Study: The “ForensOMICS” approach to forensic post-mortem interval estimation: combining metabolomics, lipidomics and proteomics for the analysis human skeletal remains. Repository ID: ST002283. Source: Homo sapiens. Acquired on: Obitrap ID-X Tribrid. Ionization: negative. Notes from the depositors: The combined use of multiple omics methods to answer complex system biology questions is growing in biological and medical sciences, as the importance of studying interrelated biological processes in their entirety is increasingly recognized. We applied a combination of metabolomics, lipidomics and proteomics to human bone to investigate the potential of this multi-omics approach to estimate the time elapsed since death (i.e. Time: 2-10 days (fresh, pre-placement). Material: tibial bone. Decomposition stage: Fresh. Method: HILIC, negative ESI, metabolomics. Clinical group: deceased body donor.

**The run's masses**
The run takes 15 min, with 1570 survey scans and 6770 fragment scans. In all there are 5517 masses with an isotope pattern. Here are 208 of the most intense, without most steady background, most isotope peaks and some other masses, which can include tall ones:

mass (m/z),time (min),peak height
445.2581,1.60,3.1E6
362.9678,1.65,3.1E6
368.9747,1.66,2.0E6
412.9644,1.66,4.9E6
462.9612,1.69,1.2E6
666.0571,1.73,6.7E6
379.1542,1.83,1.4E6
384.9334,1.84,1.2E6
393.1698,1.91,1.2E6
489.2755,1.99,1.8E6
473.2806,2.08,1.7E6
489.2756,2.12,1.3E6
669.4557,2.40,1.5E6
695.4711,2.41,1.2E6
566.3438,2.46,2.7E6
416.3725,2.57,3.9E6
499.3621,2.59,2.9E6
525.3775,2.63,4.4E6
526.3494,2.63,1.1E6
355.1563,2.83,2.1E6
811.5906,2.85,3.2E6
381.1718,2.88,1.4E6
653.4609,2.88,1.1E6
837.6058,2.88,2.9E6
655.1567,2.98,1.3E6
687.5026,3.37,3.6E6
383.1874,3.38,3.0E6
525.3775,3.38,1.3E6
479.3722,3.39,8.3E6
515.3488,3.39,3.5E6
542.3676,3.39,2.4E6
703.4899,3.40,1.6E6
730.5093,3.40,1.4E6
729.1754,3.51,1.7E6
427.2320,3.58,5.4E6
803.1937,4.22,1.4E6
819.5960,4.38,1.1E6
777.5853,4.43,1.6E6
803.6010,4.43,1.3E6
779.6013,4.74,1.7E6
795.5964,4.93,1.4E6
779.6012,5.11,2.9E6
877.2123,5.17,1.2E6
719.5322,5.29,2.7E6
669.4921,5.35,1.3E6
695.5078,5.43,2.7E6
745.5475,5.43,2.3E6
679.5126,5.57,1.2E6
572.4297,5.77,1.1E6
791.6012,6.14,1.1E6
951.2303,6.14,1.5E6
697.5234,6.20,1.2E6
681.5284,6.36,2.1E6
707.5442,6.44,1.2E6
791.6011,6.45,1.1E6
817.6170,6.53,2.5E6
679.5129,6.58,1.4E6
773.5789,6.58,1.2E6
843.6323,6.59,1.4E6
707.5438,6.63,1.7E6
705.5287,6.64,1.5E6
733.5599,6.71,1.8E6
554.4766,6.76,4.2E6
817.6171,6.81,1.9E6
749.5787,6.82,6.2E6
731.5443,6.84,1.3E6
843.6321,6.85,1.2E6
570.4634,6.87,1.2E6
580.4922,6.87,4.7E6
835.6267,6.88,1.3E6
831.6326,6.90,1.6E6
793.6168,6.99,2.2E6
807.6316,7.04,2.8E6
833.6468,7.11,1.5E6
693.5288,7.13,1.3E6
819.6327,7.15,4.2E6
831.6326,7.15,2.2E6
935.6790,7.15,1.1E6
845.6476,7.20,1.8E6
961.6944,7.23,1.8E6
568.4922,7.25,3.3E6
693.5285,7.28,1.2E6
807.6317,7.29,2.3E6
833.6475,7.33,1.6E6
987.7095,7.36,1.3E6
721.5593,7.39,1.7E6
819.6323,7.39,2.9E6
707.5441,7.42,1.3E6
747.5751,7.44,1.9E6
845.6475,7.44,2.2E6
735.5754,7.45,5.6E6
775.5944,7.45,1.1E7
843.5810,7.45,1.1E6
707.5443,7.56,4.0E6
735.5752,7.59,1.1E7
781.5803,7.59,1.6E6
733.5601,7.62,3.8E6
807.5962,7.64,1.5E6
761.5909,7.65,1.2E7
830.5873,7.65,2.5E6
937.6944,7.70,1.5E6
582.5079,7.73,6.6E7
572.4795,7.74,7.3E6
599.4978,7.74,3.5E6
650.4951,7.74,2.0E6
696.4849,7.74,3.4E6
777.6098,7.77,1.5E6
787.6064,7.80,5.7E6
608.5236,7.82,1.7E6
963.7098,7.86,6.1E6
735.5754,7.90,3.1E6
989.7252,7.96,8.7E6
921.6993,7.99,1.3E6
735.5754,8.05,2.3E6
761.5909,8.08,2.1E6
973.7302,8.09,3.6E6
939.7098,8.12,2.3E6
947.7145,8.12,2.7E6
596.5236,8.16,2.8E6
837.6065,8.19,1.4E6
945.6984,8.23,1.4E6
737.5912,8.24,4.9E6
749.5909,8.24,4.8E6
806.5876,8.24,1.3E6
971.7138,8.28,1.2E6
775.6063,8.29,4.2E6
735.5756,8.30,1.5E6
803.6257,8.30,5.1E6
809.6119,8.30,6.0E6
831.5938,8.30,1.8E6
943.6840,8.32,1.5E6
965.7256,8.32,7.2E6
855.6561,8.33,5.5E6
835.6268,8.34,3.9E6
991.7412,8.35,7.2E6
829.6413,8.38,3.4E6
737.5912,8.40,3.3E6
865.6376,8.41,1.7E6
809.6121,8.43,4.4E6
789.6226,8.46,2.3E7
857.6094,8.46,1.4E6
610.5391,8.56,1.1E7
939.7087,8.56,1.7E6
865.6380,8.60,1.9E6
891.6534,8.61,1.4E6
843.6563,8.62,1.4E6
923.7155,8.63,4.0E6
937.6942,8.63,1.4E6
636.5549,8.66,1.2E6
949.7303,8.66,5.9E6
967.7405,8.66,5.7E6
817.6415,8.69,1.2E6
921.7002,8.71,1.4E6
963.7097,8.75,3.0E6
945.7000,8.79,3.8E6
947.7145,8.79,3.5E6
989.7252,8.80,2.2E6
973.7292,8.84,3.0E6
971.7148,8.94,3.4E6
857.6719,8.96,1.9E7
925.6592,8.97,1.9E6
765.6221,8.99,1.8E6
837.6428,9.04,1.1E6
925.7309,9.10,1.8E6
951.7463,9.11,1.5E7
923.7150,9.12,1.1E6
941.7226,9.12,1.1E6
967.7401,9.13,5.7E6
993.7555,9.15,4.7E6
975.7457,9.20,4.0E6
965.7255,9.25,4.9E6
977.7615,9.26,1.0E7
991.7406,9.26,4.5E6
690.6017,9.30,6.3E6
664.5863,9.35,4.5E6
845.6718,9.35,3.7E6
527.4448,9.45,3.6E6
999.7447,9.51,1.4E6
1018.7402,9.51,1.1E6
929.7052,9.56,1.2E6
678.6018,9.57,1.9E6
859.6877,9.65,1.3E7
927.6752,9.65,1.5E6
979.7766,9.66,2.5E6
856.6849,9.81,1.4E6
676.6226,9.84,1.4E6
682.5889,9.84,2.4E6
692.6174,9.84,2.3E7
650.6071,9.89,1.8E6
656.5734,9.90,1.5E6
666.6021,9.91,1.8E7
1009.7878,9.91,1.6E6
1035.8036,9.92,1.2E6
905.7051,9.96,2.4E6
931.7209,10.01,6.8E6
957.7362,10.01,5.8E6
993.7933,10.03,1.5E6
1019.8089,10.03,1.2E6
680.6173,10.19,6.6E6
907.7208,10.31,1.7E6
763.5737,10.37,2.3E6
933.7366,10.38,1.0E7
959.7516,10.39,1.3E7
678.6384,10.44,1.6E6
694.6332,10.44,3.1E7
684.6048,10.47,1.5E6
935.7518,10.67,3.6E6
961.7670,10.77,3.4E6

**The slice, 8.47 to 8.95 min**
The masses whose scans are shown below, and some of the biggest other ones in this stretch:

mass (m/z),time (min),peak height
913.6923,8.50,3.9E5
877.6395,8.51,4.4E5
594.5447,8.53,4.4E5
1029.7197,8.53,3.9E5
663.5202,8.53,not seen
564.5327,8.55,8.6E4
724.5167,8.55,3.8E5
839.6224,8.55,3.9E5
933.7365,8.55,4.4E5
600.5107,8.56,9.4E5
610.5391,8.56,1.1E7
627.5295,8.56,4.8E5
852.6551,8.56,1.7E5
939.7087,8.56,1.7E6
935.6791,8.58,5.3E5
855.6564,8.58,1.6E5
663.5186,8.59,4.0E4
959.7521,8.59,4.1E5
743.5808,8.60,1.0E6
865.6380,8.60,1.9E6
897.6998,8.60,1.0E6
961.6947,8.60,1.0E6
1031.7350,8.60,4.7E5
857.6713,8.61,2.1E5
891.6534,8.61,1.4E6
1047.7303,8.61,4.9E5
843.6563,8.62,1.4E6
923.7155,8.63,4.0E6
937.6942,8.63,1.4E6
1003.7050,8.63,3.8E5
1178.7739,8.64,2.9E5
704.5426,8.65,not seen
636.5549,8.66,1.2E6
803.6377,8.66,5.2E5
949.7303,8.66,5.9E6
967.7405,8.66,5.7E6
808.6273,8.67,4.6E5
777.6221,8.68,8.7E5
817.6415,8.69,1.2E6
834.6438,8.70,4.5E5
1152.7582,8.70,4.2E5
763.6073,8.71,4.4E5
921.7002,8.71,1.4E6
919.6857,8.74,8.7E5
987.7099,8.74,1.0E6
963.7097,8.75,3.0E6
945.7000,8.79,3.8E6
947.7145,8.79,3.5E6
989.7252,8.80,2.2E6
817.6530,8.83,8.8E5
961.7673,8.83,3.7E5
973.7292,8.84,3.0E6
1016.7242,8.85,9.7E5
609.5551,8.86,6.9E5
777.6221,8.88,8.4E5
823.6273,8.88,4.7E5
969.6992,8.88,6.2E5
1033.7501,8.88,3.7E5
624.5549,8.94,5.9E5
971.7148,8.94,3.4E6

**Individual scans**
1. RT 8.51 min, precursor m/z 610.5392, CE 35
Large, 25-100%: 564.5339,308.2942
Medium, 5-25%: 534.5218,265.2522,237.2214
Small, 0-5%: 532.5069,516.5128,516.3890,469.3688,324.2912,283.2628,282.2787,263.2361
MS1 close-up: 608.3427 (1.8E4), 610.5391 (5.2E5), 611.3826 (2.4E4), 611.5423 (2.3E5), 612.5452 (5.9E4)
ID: Composition C37H72NO5-; not identified further. Class: Sphingolipids.
Peaks: 237.2214 C16H29O-; 263.2361 C18H31O-; 265.2522 C18H33O-; 283.2628 C18H35O2-; 308.2942 C20H38NO-; 516.5128 C35H66NO- (loss of C2H6O4); 534.5218 C35H68NO2- (loss of C2H4O3); 564.5339 C36H70NO3- (loss of CH2O2)

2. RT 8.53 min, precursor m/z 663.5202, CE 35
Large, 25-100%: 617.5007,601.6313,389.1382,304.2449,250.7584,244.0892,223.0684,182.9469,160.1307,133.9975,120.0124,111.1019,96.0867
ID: Ion formula probably C38H70F3O5-. This ion alone may not settle the call. Much of the strong signal is not assigned to this ion.

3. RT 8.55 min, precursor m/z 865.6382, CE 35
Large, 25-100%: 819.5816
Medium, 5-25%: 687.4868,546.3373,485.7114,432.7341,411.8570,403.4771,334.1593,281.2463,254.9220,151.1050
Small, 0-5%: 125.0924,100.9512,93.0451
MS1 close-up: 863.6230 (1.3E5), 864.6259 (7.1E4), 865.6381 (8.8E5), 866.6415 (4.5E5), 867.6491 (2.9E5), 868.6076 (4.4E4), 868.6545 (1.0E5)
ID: Composition C47H91N2NaO8P-; not identified further. This ion alone may not settle the call.
Peaks: 819.5816 C46H85NaO8P- (loss of CH6N2)

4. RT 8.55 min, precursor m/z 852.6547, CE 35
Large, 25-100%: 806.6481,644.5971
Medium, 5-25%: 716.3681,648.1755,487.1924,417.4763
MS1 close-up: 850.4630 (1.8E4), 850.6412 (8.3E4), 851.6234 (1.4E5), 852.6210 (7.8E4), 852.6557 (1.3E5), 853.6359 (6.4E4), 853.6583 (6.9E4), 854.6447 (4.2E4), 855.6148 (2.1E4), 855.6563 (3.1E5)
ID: Ion formula probably C49H90NO10-.
Peaks: 644.5971 C42H78NO3-; 806.6481 C48H88NO8- (loss of CH2O2)

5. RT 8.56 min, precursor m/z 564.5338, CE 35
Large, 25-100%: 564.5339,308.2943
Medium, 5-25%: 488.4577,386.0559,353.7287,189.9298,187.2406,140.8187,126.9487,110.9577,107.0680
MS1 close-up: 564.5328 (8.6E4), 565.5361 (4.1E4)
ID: Comes out with scan 1, and together they fit one molecule, C36H71NO3, as [M+HCOO]- there and [M-H]- here. The ion is then C36H70NO3-.

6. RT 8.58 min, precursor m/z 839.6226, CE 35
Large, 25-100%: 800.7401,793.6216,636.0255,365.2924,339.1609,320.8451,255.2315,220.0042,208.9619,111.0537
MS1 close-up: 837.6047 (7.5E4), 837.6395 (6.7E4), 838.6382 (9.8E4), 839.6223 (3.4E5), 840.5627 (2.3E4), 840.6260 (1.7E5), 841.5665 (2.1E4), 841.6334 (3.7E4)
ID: Ion formula probably C45H89N2NaO8P-. This ion alone may not settle the call.

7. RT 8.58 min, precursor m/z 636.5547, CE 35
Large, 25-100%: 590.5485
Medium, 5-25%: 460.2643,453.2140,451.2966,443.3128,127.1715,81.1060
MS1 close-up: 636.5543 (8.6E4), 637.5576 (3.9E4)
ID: Ion formula probably C39H74NO5-. Much of the strong signal is not assigned to this ion.

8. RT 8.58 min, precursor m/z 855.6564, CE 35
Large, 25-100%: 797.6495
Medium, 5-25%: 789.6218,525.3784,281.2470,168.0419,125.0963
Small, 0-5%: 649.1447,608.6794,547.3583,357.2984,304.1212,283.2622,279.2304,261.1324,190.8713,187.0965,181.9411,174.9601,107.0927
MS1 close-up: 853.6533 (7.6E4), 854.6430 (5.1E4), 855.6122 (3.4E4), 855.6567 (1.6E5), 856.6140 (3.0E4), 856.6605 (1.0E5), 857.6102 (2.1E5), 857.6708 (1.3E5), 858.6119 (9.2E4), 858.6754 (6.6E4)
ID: Ion C48H92N2O8P-, likely [M+CH3COO]- of C46H89N2O6P; structure open. Class: Sphingolipids.
Peaks: 125.0963 C8H13O-; 168.0419 C4H11NO4P-; 281.2470 C18H33O2-; 797.6495 C46H90N2O6P- (loss of C2H2O2)

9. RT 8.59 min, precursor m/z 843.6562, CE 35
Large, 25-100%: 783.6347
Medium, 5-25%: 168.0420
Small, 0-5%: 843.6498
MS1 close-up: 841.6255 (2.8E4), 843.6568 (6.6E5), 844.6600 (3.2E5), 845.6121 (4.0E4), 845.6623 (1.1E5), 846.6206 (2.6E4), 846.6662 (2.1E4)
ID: Lipid SM 41:2;O2 (C46H91N2O6P, [M+HCOO]-); chains and positions are not fixed.
Peaks: 168.0420 C4H11NO4P-; 783.6347 C45H88N2O6P- (loss of C2H4O2); 843.6498 precursor

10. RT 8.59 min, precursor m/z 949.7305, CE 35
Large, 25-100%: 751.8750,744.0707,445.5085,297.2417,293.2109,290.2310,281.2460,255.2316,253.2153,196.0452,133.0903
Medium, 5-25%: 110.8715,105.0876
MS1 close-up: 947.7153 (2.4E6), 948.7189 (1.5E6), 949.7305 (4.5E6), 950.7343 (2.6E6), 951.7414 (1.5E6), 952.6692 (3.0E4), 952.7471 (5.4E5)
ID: Ion formula probably C63H97O6-. A better scan would help confirm this.
Peaks: 253.2153 C16H29O2-; 255.2316 C16H31O2-; 281.2460 C18H33O2-; 293.2109 C18H29O3-; 297.2417 C18H33O3-

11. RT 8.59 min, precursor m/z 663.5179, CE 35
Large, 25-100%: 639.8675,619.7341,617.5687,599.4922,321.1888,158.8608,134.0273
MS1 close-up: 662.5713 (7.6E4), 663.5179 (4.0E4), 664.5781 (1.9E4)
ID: Composition C38H70F3O5-; not identified further. This ion alone may not settle the call. Much of the strong signal is not assigned to this ion.

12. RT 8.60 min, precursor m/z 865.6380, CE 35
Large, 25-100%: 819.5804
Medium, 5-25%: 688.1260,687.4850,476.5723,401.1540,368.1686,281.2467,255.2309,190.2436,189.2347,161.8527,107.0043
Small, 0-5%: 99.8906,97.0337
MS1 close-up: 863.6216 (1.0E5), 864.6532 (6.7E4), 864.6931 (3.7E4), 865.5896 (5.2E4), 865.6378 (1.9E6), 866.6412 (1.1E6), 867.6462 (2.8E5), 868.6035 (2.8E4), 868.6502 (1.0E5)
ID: Elutes with scan 9, and together they fit one molecule, C46H91N2O6P, as [M+HCOO]- there and [M-H+HCOONa]- here. That would make the ion C47H91N2NaO8P-.
Peaks: 255.2309 C16H31O2-; 819.5804 C46H85NaO8P- (loss of CH6N2)

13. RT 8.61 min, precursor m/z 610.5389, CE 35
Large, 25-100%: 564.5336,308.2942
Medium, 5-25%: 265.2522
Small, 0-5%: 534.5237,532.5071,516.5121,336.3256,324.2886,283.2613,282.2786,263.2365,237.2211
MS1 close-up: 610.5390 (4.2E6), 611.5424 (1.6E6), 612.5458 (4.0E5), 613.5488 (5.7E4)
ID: Composition C37H72NO5-; not identified further.
Peaks: 237.2211 C16H29O-; 265.2522 C18H33O-; 282.2786 C18H36NO-; 308.2942 C20H38NO-; 336.3256 C22H42NO-; 534.5237 C35H68NO2- (loss of C2H4O3); 564.5336 C36H70NO3- (loss of CH2O2)

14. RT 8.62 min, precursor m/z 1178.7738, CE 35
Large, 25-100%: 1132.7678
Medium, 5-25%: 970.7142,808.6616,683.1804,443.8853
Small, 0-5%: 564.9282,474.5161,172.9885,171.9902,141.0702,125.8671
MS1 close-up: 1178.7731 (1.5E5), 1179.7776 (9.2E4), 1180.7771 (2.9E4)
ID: Ion formula probably C58H104N11O14-.
Peaks: 1132.7678 C57H102N11O12- (loss of CH2O2)

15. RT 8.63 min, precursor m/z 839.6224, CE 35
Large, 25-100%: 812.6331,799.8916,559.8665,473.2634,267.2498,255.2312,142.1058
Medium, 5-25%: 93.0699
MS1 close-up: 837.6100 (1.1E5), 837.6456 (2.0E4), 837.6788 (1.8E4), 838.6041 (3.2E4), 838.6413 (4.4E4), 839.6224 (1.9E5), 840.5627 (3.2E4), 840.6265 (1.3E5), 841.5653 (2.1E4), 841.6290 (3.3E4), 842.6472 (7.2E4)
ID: Ion formula probably C45H89N2NaO8P-. This ion alone may not settle the call. Much of the strong signal is not assigned to this ion.

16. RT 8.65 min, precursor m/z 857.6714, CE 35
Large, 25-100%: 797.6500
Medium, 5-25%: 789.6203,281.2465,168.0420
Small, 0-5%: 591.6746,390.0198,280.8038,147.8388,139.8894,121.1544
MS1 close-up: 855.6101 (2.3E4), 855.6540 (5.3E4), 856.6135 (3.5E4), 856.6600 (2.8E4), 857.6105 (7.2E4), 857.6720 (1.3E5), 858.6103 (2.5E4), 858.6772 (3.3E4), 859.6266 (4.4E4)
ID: SM 42:2;O2, C47H93N2O6P, [M+HCOO]-; sphingomyelin by its class-specific fragments.
Peaks: 168.0420 C4H11NO4P-; 281.2465 C18H33O2-; 797.6500 C46H90N2O6P- (loss of C2H4O2)

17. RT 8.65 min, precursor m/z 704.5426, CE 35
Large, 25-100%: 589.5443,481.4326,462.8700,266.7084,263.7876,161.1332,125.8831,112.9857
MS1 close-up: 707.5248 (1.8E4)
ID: Composition C40H75NNaO7-; not identified further. This ion alone may not settle the call.
Peaks: 112.9857 C2H2NaO4-; 161.1332 C12H17-; 481.4326 C32H58NaO-; 589.5443 C35H73O6-

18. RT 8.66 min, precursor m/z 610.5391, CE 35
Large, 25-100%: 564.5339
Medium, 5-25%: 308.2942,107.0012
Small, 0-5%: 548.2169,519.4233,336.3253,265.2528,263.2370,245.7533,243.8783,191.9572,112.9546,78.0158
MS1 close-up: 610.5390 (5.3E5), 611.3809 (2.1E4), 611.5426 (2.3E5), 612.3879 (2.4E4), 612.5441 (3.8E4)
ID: Composition C37H72NO5-; not identified further. Class: Sphingolipids.
Peaks: 263.2370 C18H31O-; 265.2528 C18H33O-; 308.2942 C20H38NO-; 564.5339 C36H70NO3- (loss of CH2O2)

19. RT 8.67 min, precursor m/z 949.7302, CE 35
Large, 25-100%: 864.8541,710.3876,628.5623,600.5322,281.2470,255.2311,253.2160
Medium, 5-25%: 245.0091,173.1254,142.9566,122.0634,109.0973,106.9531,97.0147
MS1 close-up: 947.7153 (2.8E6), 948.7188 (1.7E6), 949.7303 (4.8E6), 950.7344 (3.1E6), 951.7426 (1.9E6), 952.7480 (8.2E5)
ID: Ion formula probably C63H97O6-.
Peaks: 253.2160 C16H29O2-; 255.2311 C16H31O2-; 281.2470 C18H33O2-

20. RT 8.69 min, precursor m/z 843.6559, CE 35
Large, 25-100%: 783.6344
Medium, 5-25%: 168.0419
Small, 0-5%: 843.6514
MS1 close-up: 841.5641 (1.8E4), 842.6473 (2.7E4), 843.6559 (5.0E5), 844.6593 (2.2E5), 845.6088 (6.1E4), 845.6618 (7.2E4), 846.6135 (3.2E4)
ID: sphingomyelin; SM 41:2;O2; C46H91N2O6P; [M+HCOO]-.
Peaks: 168.0419 C4H11NO4P-; 783.6344 C45H88N2O6P- (loss of C2H4O2); 843.6514 precursor

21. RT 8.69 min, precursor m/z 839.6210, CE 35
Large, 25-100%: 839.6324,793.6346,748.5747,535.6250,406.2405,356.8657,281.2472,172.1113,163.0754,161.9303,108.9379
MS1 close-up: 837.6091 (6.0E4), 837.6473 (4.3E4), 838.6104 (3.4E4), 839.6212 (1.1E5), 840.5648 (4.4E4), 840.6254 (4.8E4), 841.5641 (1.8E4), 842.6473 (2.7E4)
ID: Ion formula probably C45H89N2NaO8P-. This ion alone may not settle the call.

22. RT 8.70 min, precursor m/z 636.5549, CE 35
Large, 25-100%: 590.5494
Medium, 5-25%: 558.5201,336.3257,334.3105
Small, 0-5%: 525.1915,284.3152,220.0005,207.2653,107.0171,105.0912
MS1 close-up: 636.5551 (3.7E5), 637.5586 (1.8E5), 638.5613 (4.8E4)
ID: Composition C39H74NO5-; not identified further. Class: Fatty Acyls.
Peaks: 105.0912 C5H13O2-; 334.3105 C22H40NO-; 336.3257 C22H42NO-; 558.5201 C37H68NO2- (loss of C2H6O3); 590.5494 C38H72NO3- (loss of CH2O2)

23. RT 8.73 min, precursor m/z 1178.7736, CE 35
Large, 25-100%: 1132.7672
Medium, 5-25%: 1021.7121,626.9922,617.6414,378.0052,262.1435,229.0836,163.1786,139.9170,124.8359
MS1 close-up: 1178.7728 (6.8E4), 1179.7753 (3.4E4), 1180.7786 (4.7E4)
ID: Ion formula probably C58H104N11O14-.
Peaks: 1132.7672 C57H102N11O12- (loss of CH2O2)

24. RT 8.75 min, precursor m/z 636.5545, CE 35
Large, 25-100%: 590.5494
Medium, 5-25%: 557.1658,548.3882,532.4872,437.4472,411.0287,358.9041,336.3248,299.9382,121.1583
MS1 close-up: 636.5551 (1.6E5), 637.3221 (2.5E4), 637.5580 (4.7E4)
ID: Ion formula probably C39H74NO5-.
Peaks: 336.3248 C22H42NO-; 532.4872 C38H62N-; 590.5494 C38H72NO3- (loss of CH2O2)

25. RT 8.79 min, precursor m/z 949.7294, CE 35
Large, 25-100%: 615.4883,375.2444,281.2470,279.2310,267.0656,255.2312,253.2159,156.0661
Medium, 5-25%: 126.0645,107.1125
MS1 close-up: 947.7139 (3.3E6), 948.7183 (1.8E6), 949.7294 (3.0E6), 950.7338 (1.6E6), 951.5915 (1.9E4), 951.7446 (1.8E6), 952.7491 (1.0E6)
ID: Ion formula probably C63H97O6-.
Peaks: 253.2159 C16H29O2-; 255.2312 C16H31O2-; 267.0656 C16H11O4-; 279.2310 C18H31O2-; 281.2470 C18H33O2-; 615.4883 C46H63-

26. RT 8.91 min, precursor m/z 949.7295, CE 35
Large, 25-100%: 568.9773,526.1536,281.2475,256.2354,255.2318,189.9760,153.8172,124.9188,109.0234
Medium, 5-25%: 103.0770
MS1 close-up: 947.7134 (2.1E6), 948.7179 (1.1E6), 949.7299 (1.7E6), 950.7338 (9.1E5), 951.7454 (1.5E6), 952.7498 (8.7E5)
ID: Ion formula probably C63H97O6-.

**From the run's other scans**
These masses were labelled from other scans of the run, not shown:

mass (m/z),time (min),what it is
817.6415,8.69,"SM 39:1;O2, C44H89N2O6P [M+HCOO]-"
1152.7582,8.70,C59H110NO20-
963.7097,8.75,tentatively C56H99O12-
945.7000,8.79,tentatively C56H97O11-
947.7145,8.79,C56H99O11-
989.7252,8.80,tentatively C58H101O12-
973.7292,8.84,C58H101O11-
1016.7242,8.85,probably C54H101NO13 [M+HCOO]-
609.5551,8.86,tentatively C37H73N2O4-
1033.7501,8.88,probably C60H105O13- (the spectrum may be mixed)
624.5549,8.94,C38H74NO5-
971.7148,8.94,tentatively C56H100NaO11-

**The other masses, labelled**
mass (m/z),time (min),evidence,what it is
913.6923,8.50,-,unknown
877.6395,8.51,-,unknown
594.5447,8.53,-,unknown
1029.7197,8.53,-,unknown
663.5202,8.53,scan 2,"tentatively C38H70F3O5- (the spectrum may be mixed) (not in the survey scan, so doubtful)"
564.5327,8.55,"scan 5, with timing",probably [M-H]- of the molecule that gives 610.5391 (C36H71NO3)
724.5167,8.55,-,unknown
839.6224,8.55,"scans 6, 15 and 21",tentatively C45H89N2NaO8P-
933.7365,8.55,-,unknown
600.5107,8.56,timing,probably [M+Cl]- of the molecule that gives 610.5391 (C36H71NO3)
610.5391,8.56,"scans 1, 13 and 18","C37H72NO5-, which with 564.5327, 600.5107 and 627.5295 fits [M+HCOO]- of C36H71NO3"
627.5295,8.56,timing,probably [M+NO3]- of the molecule that gives 610.5391 (C36H71NO3)
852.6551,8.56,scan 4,tentatively C49H90NO10-
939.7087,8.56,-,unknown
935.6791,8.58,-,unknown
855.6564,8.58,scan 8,probably C46H89N2O6P [M+CH3COO]-
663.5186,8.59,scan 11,probably C38H70F3O5- (the spectrum may be mixed)
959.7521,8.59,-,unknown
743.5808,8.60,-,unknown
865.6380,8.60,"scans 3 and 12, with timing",probably [M-H+HCOONa]- of the molecule that gives 843.6563 (SM 41:2;O2)
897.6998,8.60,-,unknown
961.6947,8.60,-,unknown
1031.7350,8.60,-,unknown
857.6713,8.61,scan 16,"SM 42:2;O2, C47H93N2O6P [M+HCOO]-"
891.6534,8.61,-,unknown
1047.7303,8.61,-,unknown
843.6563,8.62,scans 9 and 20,"SM 41:2;O2, C46H91N2O6P [M+HCOO]-"
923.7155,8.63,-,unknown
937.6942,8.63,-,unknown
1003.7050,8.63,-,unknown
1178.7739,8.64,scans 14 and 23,tentatively C58H104N11O14-
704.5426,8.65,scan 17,"probably C40H75NNaO7- (not in the survey scan, so doubtful)"
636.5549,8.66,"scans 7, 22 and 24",tentatively C39H74NO5- (the spectrum may be mixed)
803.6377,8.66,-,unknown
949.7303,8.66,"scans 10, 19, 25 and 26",tentatively C63H97O6-
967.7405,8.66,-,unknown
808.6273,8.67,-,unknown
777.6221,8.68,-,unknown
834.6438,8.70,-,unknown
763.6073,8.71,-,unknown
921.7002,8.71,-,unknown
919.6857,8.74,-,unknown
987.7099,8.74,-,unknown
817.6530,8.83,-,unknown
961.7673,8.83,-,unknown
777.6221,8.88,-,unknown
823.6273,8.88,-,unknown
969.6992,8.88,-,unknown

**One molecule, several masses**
- At 8.56 min, 4 masses probably come from one molecule, C36H71NO3: 610.5391 [M+HCOO]-, 564.5327 [M-H]-, 600.5107 [M+Cl]- and 627.5295 [M+NO3]-.
- At 8.62 min, 2 masses probably come from one molecule, SM 41:2;O2 (C46H91N2O6P): 843.6563 [M+HCOO]- and 865.6380 [M-H+HCOONa]-.